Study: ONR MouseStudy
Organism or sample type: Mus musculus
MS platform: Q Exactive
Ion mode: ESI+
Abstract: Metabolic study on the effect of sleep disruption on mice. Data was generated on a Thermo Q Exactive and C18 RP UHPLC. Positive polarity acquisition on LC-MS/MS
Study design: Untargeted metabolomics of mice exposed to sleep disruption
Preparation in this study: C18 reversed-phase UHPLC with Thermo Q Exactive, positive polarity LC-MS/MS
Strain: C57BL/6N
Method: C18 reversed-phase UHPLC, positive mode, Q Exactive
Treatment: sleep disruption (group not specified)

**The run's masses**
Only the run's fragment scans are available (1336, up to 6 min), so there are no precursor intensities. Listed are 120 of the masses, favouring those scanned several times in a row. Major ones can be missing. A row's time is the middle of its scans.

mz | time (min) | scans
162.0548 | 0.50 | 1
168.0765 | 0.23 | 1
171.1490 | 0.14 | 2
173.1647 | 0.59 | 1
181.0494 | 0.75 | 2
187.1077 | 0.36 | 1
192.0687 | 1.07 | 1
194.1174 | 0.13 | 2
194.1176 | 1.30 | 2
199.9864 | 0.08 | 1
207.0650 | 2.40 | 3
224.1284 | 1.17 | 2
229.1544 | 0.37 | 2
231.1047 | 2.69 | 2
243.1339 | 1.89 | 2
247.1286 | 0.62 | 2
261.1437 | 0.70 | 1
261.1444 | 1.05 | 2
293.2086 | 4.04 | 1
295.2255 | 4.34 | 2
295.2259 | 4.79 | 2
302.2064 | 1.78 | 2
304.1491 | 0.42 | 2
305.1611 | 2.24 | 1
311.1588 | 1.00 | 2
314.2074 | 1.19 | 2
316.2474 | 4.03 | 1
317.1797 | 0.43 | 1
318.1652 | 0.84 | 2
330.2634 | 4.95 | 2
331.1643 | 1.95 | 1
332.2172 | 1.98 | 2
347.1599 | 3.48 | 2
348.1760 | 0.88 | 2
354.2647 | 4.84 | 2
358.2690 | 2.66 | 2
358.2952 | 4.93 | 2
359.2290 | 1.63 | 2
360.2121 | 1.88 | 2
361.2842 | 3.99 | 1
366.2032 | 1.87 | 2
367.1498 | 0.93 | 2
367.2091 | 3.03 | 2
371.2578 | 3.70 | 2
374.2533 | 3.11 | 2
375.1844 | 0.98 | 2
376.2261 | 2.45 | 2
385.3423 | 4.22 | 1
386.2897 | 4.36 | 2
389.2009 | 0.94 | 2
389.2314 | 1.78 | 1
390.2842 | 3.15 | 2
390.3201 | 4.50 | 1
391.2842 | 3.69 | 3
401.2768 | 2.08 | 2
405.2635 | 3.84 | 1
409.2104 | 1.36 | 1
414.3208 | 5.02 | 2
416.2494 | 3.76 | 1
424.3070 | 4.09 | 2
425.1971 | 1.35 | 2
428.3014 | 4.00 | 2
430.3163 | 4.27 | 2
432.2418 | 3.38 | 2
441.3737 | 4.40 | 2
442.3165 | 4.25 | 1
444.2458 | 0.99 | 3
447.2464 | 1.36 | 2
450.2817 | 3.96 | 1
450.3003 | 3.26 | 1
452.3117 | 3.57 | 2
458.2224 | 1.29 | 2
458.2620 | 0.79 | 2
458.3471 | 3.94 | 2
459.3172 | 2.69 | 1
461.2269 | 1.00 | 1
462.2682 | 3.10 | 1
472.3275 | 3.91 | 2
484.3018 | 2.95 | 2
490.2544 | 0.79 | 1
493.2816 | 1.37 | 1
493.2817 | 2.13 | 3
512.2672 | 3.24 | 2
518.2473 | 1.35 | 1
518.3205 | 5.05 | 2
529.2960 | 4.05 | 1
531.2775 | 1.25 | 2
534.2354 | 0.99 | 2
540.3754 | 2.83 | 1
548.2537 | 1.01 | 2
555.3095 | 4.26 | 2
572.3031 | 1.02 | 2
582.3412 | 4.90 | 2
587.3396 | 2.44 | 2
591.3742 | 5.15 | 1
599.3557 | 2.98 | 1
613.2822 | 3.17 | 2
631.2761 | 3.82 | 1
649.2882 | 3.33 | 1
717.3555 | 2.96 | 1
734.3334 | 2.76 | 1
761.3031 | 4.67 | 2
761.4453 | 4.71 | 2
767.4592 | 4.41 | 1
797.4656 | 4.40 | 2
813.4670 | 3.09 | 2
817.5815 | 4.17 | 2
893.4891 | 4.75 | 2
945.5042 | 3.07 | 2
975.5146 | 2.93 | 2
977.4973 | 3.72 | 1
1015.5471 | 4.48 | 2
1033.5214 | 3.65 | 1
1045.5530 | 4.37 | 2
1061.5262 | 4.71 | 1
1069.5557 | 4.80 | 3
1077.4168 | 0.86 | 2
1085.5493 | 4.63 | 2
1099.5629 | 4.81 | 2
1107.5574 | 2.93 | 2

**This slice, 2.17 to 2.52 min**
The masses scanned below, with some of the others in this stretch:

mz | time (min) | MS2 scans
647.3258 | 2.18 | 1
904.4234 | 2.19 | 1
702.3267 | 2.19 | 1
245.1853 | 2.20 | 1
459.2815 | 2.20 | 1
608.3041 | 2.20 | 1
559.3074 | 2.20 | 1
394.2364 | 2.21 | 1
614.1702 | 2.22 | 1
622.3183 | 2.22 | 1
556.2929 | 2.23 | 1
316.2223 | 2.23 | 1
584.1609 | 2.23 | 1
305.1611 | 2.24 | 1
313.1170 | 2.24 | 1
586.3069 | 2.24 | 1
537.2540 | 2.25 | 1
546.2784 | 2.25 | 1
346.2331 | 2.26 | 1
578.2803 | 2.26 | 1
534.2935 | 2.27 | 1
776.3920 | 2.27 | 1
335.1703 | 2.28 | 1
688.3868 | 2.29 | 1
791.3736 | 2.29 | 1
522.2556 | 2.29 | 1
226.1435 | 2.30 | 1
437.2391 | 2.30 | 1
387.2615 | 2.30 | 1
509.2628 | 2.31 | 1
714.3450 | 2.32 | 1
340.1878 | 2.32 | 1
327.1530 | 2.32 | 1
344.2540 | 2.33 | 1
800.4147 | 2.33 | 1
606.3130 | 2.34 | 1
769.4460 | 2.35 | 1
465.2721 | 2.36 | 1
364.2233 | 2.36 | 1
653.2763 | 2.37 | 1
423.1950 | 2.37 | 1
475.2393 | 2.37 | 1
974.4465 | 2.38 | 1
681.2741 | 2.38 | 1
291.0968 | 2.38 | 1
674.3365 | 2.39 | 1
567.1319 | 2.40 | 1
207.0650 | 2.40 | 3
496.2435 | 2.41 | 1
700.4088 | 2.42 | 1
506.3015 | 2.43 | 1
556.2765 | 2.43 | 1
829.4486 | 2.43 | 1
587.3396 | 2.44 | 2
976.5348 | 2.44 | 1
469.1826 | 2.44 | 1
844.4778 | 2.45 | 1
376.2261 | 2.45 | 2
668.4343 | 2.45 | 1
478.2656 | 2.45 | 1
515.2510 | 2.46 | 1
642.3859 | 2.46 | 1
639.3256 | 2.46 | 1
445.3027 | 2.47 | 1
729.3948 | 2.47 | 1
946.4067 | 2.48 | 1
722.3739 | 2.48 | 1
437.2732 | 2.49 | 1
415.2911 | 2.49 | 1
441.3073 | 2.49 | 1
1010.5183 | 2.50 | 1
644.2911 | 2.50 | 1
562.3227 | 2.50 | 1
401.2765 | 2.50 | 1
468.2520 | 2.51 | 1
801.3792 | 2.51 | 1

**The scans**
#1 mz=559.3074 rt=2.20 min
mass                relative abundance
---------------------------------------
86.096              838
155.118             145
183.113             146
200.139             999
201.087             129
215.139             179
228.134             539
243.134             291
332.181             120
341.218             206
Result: C24H43N6O9+; most likely C24H42N6O9 as [M+H]+. No structure assigned.
Assigned peaks: 86.096: C5H12N+ | 155.118: C8H15N2O+ | 183.113: C9H15N2O2+ | 200.139: C9H18N3O2+ | 201.087: C8H13N2O4+ | 215.139: C10H19N2O3+ | 228.134: C10H18N3O3+ | 243.134: C11H19N2O4+ | 332.181: C14H26N3O6+

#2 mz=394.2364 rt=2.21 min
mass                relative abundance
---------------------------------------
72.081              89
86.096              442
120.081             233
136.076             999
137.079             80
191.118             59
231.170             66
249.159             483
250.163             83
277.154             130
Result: Ranked ion formulas (unconfirmed): C17H36N3O5S+ 0.11. Fragments with one fitting formula: 120.081 C8H10N+, 86.096 C5H12N+, 72.081 C4H10N+.

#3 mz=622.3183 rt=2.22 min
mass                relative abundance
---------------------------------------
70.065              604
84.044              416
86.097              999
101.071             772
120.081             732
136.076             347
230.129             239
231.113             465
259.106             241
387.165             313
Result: Ranked ion formulas (unconfirmed): C27H48N3O13+ 0.12. Fragments with one fitting formula: 136.076 C8H10NO+, 120.081 C8H10N+, 101.071 C4H9N2O+, 86.097 C5H12N+, 84.044 C4H6NO+, 70.065 C4H8N+.

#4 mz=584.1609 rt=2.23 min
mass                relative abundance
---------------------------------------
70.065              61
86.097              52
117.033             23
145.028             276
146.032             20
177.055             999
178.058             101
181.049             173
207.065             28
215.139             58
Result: Tentative composition C25H30NO15+.
Assigned peaks: 145.028: C9H5O2+ | 177.055: C10H9O3+ | 181.049: C9H9O4+
Chance of each structure for C25H26O15 [M+NH4]+: COc1cc(C=CC(=O)OC(C(=O)O)C(O)C(O)C(OC(=O)c2cc(OC)c(O)c(OC)c2)C(=O)O)ccc1O (in silico) (9%) | COc1cc(C=CC(=O)OC(C(O)C(=O)O)C(O)C(OC(=O)c2cc(OC)c(O)c(OC)c2)C(=O)O)ccc1O (in silico) (4%) | none of these (87%)

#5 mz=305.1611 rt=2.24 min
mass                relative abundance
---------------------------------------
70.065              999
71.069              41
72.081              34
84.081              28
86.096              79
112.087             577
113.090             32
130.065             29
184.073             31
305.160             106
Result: Tentative composition C15H21N4O3+.
Assigned peaks: 70.065: C4H8N+ | 86.096: C5H12N+ | 112.087: C5H10N3+ | 305.160: precursor
Chance of each structure for C15H20N4O3 [M+H]+: COc1cc(C=CC(=O)NC2CCCN2C(=N)N)ccc1O (in silico) (13%) | none of these (87%)

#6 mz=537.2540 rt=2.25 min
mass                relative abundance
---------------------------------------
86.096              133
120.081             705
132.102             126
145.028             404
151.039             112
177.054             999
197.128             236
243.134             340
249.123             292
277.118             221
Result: C25H37N4O9+; most likely C25H36N4O9 as [M+H]+. No structure assigned. Likely class: Polypeptides.
Assigned peaks: 86.096: C5H12N+ | 120.081: C8H10N+ | 132.102: C6H14NO2+ | 145.028: C9H5O2+ | 151.039: C8H7O3+ | 177.054: C10H9O3+ | 197.128: C10H17N2O2+ | 243.134: C11H19N2O4+ | 249.123: C13H17N2O3+ | 277.118: C14H17N2O4+
Chance of each structure for C25H36N4O9 [M+H]+: CCC(C)C(NC(=O)C(CCC(=O)O)NC(=O)C(CCC(=O)O)NC(=O)C(N)Cc1ccccc1)C(=O)O (11%) | CC(C)CC(NC(=O)C(CCC(=O)O)NC(=O)C(Cc1ccccc1)NC(=O)C(N)CCC(=O)O)C(=O)O (in silico) (5%) | CCC(C)C(NC(=O)C(CCC(=O)O)NC(=O)C(Cc1ccccc1)NC(=O)C(N)CCC(=O)O)C(=O)O (in silico) (3%) | CC(C)CC(NC(=O)C(CCC(=O)O)NC(=O)C(CCC(=O)O)NC(=O)C(N)Cc1ccccc1)C(=O)O (in silico) (3%) | none of these (78%)

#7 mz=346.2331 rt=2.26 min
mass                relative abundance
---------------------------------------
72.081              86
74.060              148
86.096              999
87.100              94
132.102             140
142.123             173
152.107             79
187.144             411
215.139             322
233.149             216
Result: C16H32N3O5+; most likely C16H31N3O5 as [M+H]+. No structure assigned. Likely class: Polypeptides.
Assigned peaks: 72.081: C4H10N+ | 74.060: C3H8NO+ | 86.096: C5H12N+ | 132.102: C6H14NO2+ | 142.123: C8H16NO+ | 152.107: C9H14NO+ | 187.144: C9H19N2O2+ | 215.139: C10H19N2O3+ | 233.149: C10H21N2O4+
Chance of each structure for C16H31N3O5 [M+H]+: Thr-Ile-Ile, CCC(C)C(NC(=O)C(NC(=O)C(N)C(C)O)C(C)CC)C(=O)O (13%) | Thr-Ile-Leu, CCC(C)C(NC(=O)C(N)C(C)O)C(=O)NC(CC(C)C)C(=O)O (7%) | Thr-Leu-Ile, CCC(C)C(NC(=O)C(CC(C)C)NC(=O)C(N)C(C)O)C(=O)O (5%) | none of these (75%)

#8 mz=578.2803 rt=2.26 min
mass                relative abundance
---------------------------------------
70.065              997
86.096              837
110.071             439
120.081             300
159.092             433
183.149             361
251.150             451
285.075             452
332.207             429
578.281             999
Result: C25H41N5NaO9+; most likely C25H41N5O9 as [M+Na]+. No structure assigned. This scan alone may not settle the call.
Assigned peaks: 70.065: C4H8N+ | 86.096: C5H12N+ | 110.071: C5H8N3+ | 120.081: C8H10N+ | 159.092: C10H11N2+ | 183.149: C10H19N2O+ | 578.281: precursor

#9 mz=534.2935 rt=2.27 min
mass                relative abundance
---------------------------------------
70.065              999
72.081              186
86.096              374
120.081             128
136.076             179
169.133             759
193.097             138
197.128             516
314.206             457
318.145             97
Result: C26H40N5O7+; most likely C26H39N5O7 as [M+H]+. No structure assigned.
Assigned peaks: 70.065: C4H8N+ | 72.081: C4H10N+ | 86.096: C5H12N+ | 120.081: C8H10N+ | 136.076: C8H10NO+ | 169.133: C9H17N2O+ | 193.097: C10H13N2O2+ | 197.128: C10H17N2O2+ | 314.206: C15H28N3O4+ | 318.145: C16H20N3O4+
Chance of each structure for C26H39N5O7 [M+H]+: CC(C)C(NC(=O)C(NC(=O)C1CCCN1C(=O)C(Cc1ccc(O)cc1)NC(=O)CN)C(C)C)C(=O)O (in silico) (19%) | none of these (81%)

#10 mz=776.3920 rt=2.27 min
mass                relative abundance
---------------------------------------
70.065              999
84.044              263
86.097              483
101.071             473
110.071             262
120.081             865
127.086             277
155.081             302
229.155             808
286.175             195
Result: Fragments with one fitting formula: 155.081 C7H11N2O2+, 120.081 C8H10N+, 110.071 C5H8N3+, 101.071 C4H9N2O+, 86.097 C5H12N+, 84.044 C4H6NO+, 70.065 C4H8N+.

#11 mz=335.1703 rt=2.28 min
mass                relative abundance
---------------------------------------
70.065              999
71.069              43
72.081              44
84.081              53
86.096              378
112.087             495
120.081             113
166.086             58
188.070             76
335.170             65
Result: Tentative composition C16H23N4O4+.
Assigned peaks: 70.065: C4H8N+ | 72.081: C4H10N+ | 84.081: C5H10N+ | 86.096: C5H12N+ | 112.087: C5H10N3+ | 120.081: C8H10N+ | 166.086: C9H12NO2+ | 188.070: C11H10NO2+ | 335.170: precursor

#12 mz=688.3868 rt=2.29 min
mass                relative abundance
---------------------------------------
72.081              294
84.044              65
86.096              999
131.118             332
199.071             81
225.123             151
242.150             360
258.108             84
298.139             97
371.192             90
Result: C30H54N7O11+; most likely C30H53N7O11 as [M+H]+. No structure assigned. Likely class: Carboxylic acids and derivatives.
Assigned peaks: 72.081: C4H10N+ | 84.044: C4H6NO+ | 86.096: C5H12N+ | 131.118: C6H15N2O+ | 199.071: C8H11N2O4+ | 225.123: C11H17N2O3+ | 242.150: C11H20N3O3+ | 258.108: C10H16N3O5+ | 298.139: C13H20N3O5+

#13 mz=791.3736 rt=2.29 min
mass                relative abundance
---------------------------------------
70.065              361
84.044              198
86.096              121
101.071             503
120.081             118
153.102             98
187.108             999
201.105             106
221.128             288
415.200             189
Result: Fragments with one fitting formula: 120.081 C8H10N+, 101.071 C4H9N2O+, 86.096 C5H12N+, 84.044 C4H6NO+, 70.065 C4H8N+.

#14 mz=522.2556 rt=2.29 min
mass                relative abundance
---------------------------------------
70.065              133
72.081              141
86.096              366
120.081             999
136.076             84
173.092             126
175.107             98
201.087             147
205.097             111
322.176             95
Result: C24H36N5O8+; most likely C24H35N5O8 as [M+H]+. No structure assigned. Likely class: Polypeptides.
Assigned peaks: 70.065: C4H8N+ | 72.081: C4H10N+ | 86.096: C5H12N+ | 120.081: C8H10N+ | 136.076: C8H10NO+ | 173.092: C7H13N2O3+ | 175.107: C7H15N2O3+ | 201.087: C8H13N2O4+ | 205.097: C11H13N2O2+ | 322.176: C16H24N3O4+
Chance of each structure for C24H35N5O8 [M+H]+: CC(NC(=O)C(N)CCC(=O)O)C(=O)NC(Cc1ccccc1)C(=O)NCC(=O)NC(C(=O)O)C(C)C (in silico) (21%) | none of these (79%)

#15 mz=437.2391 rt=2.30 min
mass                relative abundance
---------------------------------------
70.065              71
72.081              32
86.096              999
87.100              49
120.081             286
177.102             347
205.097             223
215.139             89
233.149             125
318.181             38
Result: C21H33N4O6+; most likely C21H32N4O6 as [M+H]+. No structure assigned.
Assigned peaks: 70.065: C4H8N+ | 86.096: C5H12N+ | 120.081: C8H10N+ | 177.102: C10H13N2O+ | 205.097: C11H13N2O2+ | 215.139: C10H19N2O3+ | 233.149: C10H21N2O4+

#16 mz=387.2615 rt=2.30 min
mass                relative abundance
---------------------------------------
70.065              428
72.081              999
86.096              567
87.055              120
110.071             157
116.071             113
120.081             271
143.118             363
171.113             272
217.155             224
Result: C18H35N4O5+; most likely C18H34N4O5 as [M+H]+. No structure assigned.
Assigned peaks: 70.065: C4H8N+ | 72.081: C4H10N+ | 86.096: C5H12N+ | 87.055: C3H7N2O+ | 110.071: C5H8N3+ | 116.071: C5H10NO2+ | 120.081: C8H10N+ | 143.118: C7H15N2O+ | 171.113: C8H15N2O2+ | 217.155: C10H21N2O3+

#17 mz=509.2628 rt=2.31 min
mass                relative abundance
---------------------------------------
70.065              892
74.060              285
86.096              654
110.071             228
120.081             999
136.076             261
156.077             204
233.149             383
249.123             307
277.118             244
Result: C24H37N4O8+; most likely C24H36N4O8 as [M+H]+. No structure assigned.
Assigned peaks: 70.065: C4H8N+ | 74.060: C3H8NO+ | 86.096: C5H12N+ | 110.071: C5H8N3+ | 120.081: C8H10N+ | 136.076: C8H10NO+ | 156.077: C6H10N3O2+ | 233.149: C10H21N2O4+ | 249.123: C13H17N2O3+ | 277.118: C14H17N2O4+

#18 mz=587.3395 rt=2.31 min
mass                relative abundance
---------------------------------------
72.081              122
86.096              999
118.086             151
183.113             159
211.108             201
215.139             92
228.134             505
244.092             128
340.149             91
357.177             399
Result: C26H47N6O9+; most likely C26H46N6O9 as [M+H]+. No structure assigned. Likely class: Polypeptides.
Assigned peaks: 72.081: C4H10N+ | 86.096: C5H12N+ | 118.086: C5H12NO2+ | 183.113: C9H15N2O2+ | 211.108: C10H15N2O3+ | 215.139: C10H19N2O3+ | 228.134: C10H18N3O3+ | 244.092: C9H14N3O5+ | 340.149: C15H22N3O6+ | 357.177: C15H25N4O6+

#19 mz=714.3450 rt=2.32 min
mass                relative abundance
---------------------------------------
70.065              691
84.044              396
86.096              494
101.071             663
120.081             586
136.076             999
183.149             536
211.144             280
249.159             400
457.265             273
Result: C34H48N7O10+; most likely C34H47N7O10 as [M+H]+. No structure assigned. Likely class: Polypeptides.
Assigned peaks: 70.065: C4H8N+ | 84.044: C4H6NO+ | 86.096: C5H12N+ | 101.071: C4H9N2O+ | 120.081: C8H10N+ | 136.076: C8H10NO+ | 183.149: C10H19N2O+ | 211.144: C11H19N2O2+ | 249.159: C14H21N2O2+

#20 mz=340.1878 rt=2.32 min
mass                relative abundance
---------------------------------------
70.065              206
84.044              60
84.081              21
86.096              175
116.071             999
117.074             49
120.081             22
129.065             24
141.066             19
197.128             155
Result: [M+H]+ of C16H25N3O5; a weak lead is CCC(C)C(NC(=O)C1CCC(=O)N1)C(=O)N1CCCC1C(=O)O or something close to it.
Assigned peaks: 70.065: C4H8N+ | 84.044: C4H6NO+ | 86.096: C5H12N+ | 116.071: C5H10NO2+ | 197.128: C10H17N2O2+

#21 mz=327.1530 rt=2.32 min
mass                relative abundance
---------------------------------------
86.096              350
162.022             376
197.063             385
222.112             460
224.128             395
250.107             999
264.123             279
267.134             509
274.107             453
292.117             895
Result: Tentative composition C15H23N2O6+.
Assigned peaks: 86.096: C5H12N+ | 222.112: C12H16NO3+ | 224.128: C12H18NO3+ | 250.107: C13H16NO4+ (loss of C2H7NO2) | 264.123: C14H18NO4+ (loss of CH5NO2) | 267.134: C13H19N2O4+ (loss of C2H4O2) | 274.107: C15H16NO4+ (loss of 2 H2O + NH3) | 292.117: C15H18NO5+ (loss of H2O + NH3)

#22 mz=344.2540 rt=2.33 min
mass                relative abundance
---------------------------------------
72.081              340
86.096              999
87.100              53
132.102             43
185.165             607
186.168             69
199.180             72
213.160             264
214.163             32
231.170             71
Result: C17H34N3O4+; most likely C17H33N3O4 as [M+H]+. No structure assigned. Likely class: Polypeptides.
Assigned peaks: 72.081: C4H10N+ | 86.096: C5H12N+ | 132.102: C6H14NO2+ | 185.165: C10H21N2O+ | 199.180: C11H23N2O+ | 213.160: C11H21N2O2+ | 231.170: C11H23N2O3+
Chance of each structure for C17H33N3O4 [M+H]+: Val-Ile-Ile, CCC(C)C(NC(=O)C(NC(=O)C(N)C(C)C)C(C)CC)C(=O)O (6%) | Val-Ile-Leu, CCC(C)C(NC(=O)C(N)C(C)C)C(=O)NC(CC(C)C)C(=O)O (4%) | Val-Leu-Ile, CCC(C)C(NC(=O)C(CC(C)C)NC(=O)C(N)C(C)C)C(=O)O (3%) | none of these (87%)

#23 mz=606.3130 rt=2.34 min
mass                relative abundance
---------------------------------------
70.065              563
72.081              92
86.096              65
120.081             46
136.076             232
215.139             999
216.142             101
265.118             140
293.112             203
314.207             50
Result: Composition C29H44N5O9+; not identified further.
Assigned peaks: 70.065: C4H8N+ | 72.081: C4H10N+ | 86.096: C5H12N+ | 120.081: C8H10N+ | 136.076: C8H10NO+ | 215.139: C10H19N2O3+ | 265.118: C13H17N2O4+ | 293.112: C14H17N2O5+ | 314.207: C15H28N3O4+

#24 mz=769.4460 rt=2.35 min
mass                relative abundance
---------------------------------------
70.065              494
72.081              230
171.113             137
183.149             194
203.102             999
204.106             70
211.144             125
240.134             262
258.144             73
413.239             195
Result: C35H61N8O11+; most likely C35H60N8O11 as [M+H]+. No structure assigned. Likely class: Polypeptides.
Assigned peaks: 70.065: C4H8N+ | 72.081: C4H10N+ | 171.113: C8H15N2O2+ | 183.149: C10H19N2O+ | 203.102: C8H15N2O4+ | 211.144: C11H19N2O2+ | 240.134: C11H18N3O3+ | 258.144: C11H20N3O4+

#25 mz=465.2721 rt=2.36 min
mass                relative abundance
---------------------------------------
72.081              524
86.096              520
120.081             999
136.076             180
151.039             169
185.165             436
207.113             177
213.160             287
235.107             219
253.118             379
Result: Composition C23H37N4O6+; not identified further. Likely class: Polypeptides.
Assigned peaks: 72.081: C4H10N+ | 86.096: C5H12N+ | 120.081: C8H10N+ | 136.076: C8H10NO+ | 151.039: C8H7O3+ | 185.165: C10H21N2O+ | 207.113: C11H15N2O2+ | 213.160: C11H21N2O2+ | 235.107: C12H15N2O3+ | 253.118: C12H17N2O4+

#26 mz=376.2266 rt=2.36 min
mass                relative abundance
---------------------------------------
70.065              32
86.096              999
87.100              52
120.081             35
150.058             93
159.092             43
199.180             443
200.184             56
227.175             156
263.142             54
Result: [M+H]+ of C17H33N3O4S; a weak lead is Leu-Ile-Met, CCC(C)C(NC(=O)C(N)CC(C)C)C(=O)NC(CCSC)C(=O)O or something close to it.
Assigned peaks: 86.096: C5H12N+ | 150.058: C5H12NO2S+ | 159.092: C10H11N2+ | 199.180: C11H23N2O+ | 227.175: C12H23N2O2+ | 263.142: C11H23N2O3S+

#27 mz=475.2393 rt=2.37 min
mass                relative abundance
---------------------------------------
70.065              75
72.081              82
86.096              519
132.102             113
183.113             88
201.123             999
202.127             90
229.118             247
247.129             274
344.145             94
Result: C20H35N4O9+; most likely C20H34N4O9 as [M+H]+. No structure assigned. Likely class: Polypeptides.
Assigned peaks: 70.065: C4H8N+ | 72.081: C4H10N+ | 86.096: C5H12N+ | 132.102: C6H14NO2+ | 183.113: C9H15N2O2+ | 201.123: C9H17N2O3+ | 229.118: C10H17N2O4+ | 247.129: C10H19N2O5+ | 344.145: C14H22N3O7+

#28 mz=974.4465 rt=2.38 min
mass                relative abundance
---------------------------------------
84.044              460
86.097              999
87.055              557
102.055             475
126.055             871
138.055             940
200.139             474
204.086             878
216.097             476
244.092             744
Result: Fragments with one fitting formula: 126.055 C6H8NO2+, 102.055 C4H8NO2+, 87.055 C3H7N2O+, 86.097 C5H12N+, 84.044 C4H6NO+.

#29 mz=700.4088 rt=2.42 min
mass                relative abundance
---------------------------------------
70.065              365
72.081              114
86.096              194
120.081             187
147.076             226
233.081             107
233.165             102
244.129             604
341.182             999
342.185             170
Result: Fragments with one fitting formula: 147.076 C5H11N2O3+, 120.081 C8H10N+, 86.096 C5H12N+, 72.081 C4H10N+, 70.065 C4H8N+.

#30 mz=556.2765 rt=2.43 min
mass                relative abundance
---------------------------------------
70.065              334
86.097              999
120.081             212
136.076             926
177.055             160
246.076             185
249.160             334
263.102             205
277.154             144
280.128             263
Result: C28H38N5O7+; most likely C28H37N5O7 as [M+H]+. No structure assigned. Likely class: Polypeptides.
Assigned peaks: 70.065: C4H8N+ | 86.097: C5H12N+ | 120.081: C8H10N+ | 136.076: C8H10NO+ | 177.055: C10H9O3+ | 246.076: C13H12NO4+ | 249.160: C14H21N2O2+ | 263.102: C13H15N2O4+ | 277.154: C15H21N2O3+ | 280.128: C13H18N3O4+
Chance of each structure for C28H37N5O7 [M+H]+: CCC(C)C(N)C(=O)NC(Cc1ccc(O)cc1)C(=O)NC(CC(N)=O)C(=O)NC(Cc1ccccc1)C(=O)O (in silico) (12%) | none of these (88%)

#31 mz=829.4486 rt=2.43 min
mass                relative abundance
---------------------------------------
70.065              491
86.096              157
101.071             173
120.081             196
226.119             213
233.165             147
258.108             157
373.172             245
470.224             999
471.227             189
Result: Fragments with one fitting formula: 120.081 C8H10N+, 101.071 C4H9N2O+, 86.096 C5H12N+, 70.065 C4H8N+.

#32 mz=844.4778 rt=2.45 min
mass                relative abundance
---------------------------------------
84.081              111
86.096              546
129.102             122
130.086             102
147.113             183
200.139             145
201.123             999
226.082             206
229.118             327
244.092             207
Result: C37H66N9O13+; most likely C37H65N9O13 as [M+H]+. No structure assigned.
Assigned peaks: 84.081: C5H10N+ | 86.096: C5H12N+ | 129.102: C6H13N2O+ | 130.086: C6H12NO2+ | 147.113: C6H15N2O2+ | 200.139: C9H18N3O2+ | 201.123: C9H17N2O3+ | 229.118: C10H17N2O4+ | 244.092: C9H14N3O5+

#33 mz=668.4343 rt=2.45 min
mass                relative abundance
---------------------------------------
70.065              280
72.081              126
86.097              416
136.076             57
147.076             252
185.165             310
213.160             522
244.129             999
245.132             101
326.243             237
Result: C32H58N7O8+; most likely C32H57N7O8 as [M+H]+. No structure assigned.
Assigned peaks: 70.065: C4H8N+ | 72.081: C4H10N+ | 86.097: C5H12N+ | 136.076: C8H10NO+ | 147.076: C5H11N2O3+ | 185.165: C10H21N2O+ | 213.160: C11H21N2O2+ | 244.129: C10H18N3O4+ | 326.243: C17H32N3O3+

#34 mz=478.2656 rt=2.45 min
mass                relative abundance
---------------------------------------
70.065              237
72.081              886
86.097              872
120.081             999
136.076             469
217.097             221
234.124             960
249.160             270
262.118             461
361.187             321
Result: C23H36N5O6+; most likely C23H35N5O6 as [M+H]+. No structure assigned. Likely class: Polypeptides.
Assigned peaks: 70.065: C4H8N+ | 72.081: C4H10N+ | 86.097: C5H12N+ | 120.081: C8H10N+ | 136.076: C8H10NO+ | 217.097: C12H13N2O2+ | 234.124: C12H16N3O2+ | 249.160: C14H21N2O2+ | 262.118: C13H16N3O3+ | 361.187: C18H25N4O4+
Chance of each structure for C23H35N5O6 [M+H]+: CC(C)C(NC(=O)C(NC(=O)C(Cc1ccccc1)NC(=O)C(N)CC(N)=O)C(C)C)C(=O)O (in silico) (22%) | none of these (78%)

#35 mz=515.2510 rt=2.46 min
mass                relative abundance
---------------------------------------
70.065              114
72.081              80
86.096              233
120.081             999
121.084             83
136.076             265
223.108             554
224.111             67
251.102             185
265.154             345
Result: Composition C26H35N4O7+; not identified further. Likely class: Polypeptides.
Assigned peaks: 70.065: C4H8N+ | 72.081: C4H10N+ | 86.096: C5H12N+ | 120.081: C8H10N+ | 136.076: C8H10NO+ | 223.108: C11H15N2O3+ | 251.102: C12H15N2O4+ | 265.154: C14H21N2O3+

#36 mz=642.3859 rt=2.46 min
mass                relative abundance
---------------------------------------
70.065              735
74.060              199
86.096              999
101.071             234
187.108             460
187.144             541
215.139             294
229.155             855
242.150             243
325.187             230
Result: C29H52N7O9+; most likely C29H51N7O9 as [M+H]+. No structure assigned. Likely class: Carboxylic acids and derivatives.
Assigned peaks: 70.065: C4H8N+ | 74.060: C3H8NO+ | 86.096: C5H12N+ | 101.071: C4H9N2O+ | 187.108: C8H15N2O3+ | 187.144: C9H19N2O2+ | 215.139: C10H19N2O3+ | 229.155: C11H21N2O3+ | 242.150: C11H20N3O3+

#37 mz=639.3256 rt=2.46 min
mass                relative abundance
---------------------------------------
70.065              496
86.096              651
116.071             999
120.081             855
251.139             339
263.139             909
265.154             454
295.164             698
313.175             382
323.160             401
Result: C30H47N4O11+; most likely C30H46N4O11 as [M+H]+. No structure assigned. Likely class: Carboxylic acids and derivatives.
Assigned peaks: 70.065: C4H8N+ | 86.096: C5H12N+ | 116.071: C5H10NO2+ | 120.081: C8H10N+ | 251.139: C13H19N2O3+ | 263.139: C14H19N2O3+ | 265.154: C14H21N2O3+ | 295.164: C15H23N2O4+ | 313.175: C15H25N2O5+ | 323.160: C16H23N2O5+
Chance of each structure for C30H46N4O11 [M+H]+: CCC(C)C(NC(=O)C(NCC(=O)C(O)C(O)C(O)CO)C(C)O)C(=O)NC(Cc1ccccc1)C(=O)N1CCCC1C(=O)O (in silico) (22%) | none of these (78%)

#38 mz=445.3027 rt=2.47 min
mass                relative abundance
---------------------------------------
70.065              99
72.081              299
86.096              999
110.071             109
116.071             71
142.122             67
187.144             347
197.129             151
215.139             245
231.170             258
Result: C21H41N4O6+; most likely C21H40N4O6 as [M+H]+. No structure assigned.
Assigned peaks: 70.065: C4H8N+ | 72.081: C4H10N+ | 86.096: C5H12N+ | 110.071: C5H8N3+ | 116.071: C5H10NO2+ | 142.122: C8H16NO+ | 187.144: C9H19N2O2+ | 197.129: C10H17N2O2+ | 215.139: C10H19N2O3+ | 231.170: C11H23N2O3+

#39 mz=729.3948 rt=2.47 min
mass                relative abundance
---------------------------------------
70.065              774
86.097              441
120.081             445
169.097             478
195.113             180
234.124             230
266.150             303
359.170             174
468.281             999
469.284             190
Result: C35H53N8O9+; most likely C35H52N8O9 as [M+H]+. No structure assigned.
Assigned peaks: 70.065: C4H8N+ | 86.097: C5H12N+ | 120.081: C8H10N+ | 169.097: C8H13N2O2+ | 195.113: C10H15N2O2+ | 234.124: C12H16N3O2+ | 266.150: C13H20N3O3+ | 468.281: C22H38N5O6+
Chance of each structure for C35H52N8O9 [M+H]+: CC(C)CC(NC(=O)C(C)NC(=O)C1CCCN1C(=O)C1CCCN1C(=O)C(Cc1ccccc1)NC(=O)C(N)CC(N)=O)C(=O)NC(C)C(=O)O (in silico) (19%) | none of these (81%)

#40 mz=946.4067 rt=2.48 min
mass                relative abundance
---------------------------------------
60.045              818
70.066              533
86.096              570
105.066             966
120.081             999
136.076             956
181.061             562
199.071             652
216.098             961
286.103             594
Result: Fragments with one fitting formula: 136.076 C8H10NO+, 120.081 C8H10N+, 105.066 C3H9N2O2+, 86.096 C5H12N+, 70.066 C4H8N+, 60.045 C2H6NO+.

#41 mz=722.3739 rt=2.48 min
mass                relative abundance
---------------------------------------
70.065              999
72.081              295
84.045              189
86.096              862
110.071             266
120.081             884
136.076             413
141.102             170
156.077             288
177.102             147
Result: Fragments with one fitting formula: 156.077 C6H10N3O2+, 136.076 C8H10NO+, 120.081 C8H10N+, 110.071 C5H8N3+, 86.096 C5H12N+, 84.045 C4H6NO+, 72.081 C4H10N+, 70.065 C4H8N+.

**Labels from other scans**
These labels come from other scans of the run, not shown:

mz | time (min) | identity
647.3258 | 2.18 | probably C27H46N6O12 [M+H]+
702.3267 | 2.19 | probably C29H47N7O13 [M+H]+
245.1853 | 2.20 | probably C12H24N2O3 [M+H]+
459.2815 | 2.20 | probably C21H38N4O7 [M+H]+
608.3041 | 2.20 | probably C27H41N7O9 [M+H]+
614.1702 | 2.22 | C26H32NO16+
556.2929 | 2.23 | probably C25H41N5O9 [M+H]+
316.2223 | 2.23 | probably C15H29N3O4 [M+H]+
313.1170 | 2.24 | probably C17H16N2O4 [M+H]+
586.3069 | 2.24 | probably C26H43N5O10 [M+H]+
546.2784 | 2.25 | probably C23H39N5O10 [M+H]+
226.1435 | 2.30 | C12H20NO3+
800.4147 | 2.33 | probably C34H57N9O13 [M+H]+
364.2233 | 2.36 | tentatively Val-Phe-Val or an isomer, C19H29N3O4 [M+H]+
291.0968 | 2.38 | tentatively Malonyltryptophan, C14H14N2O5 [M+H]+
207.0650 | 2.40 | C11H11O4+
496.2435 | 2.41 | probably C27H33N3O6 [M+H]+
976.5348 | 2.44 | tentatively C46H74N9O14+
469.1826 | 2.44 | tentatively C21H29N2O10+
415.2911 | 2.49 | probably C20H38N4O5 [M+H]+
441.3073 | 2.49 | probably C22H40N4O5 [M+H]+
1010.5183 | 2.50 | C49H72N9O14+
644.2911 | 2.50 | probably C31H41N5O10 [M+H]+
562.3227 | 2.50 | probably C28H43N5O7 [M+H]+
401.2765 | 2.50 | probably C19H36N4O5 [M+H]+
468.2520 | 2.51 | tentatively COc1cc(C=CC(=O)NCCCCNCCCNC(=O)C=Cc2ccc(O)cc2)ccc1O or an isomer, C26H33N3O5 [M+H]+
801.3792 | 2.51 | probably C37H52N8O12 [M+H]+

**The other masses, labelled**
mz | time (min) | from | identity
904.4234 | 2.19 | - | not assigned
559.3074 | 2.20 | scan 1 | probably C24H42N6O9 [M+H]+
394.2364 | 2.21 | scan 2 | not assigned
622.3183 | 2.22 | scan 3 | not assigned
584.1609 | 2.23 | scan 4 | tentatively C25H30NO15+
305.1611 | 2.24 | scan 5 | tentatively C15H21N4O3+
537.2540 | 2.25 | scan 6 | probably C25H36N4O9 [M+H]+
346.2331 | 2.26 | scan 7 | probably C16H31N3O5 [M+H]+
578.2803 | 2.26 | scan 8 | probably C25H41N5O9 [M+Na]+
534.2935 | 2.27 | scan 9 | probably C26H39N5O7 [M+H]+
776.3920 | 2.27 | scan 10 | not assigned
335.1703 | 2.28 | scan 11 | tentatively C16H23N4O4+
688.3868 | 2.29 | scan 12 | probably C30H53N7O11 [M+H]+
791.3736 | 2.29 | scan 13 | not assigned
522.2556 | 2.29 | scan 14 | probably C24H35N5O8 [M+H]+
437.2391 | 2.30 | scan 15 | probably C21H32N4O6 [M+H]+
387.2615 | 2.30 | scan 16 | probably C18H34N4O5 [M+H]+
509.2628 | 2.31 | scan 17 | probably C24H36N4O8 [M+H]+
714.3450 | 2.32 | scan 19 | probably C34H47N7O10 [M+H]+
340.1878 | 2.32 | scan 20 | tentatively CCC(C)C(NC(=O)C1CCC(=O)N1)C(=O)N1CCCC1C(=O)O or an isomer, C16H25N3O5 [M+H]+
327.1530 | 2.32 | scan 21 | tentatively C15H23N2O6+
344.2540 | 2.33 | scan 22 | probably C17H33N3O4 [M+H]+
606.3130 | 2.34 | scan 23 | C29H44N5O9+
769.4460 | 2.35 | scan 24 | probably C35H60N8O11 [M+H]+
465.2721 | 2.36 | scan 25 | C23H37N4O6+
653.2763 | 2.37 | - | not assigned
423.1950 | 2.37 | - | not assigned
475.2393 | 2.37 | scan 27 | probably C20H34N4O9 [M+H]+
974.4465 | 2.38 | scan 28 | not assigned
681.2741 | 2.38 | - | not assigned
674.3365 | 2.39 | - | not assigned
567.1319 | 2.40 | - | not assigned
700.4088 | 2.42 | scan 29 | not assigned
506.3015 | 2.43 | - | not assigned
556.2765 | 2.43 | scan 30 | probably C28H37N5O7 [M+H]+
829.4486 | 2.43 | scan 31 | not assigned
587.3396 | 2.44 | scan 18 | probably C26H46N6O9 [M+H]+
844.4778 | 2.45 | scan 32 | probably C37H65N9O13 [M+H]+
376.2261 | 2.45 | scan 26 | tentatively Leu-Ile-Met or an isomer, C17H33N3O4S [M+H]+
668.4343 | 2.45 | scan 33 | probably C32H57N7O8 [M+H]+
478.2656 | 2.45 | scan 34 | probably C23H35N5O6 [M+H]+
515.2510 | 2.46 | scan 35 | C26H35N4O7+
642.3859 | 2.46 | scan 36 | probably C29H51N7O9 [M+H]+
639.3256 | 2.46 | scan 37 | probably C30H46N4O11 [M+H]+
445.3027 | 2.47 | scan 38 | probably C21H40N4O6 [M+H]+
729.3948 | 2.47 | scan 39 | probably C35H52N8O9 [M+H]+
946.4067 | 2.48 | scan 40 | not assigned
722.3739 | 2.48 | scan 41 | not assigned
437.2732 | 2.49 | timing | probably [M+Na]+ of the molecule that gives 415.2911 (C20H38N4O5)

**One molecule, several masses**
- At 2.49 min, 2 masses probably come from one molecule, C20H38N4O5: 415.2911 [M+H]+ and 437.2732 [M+Na]+.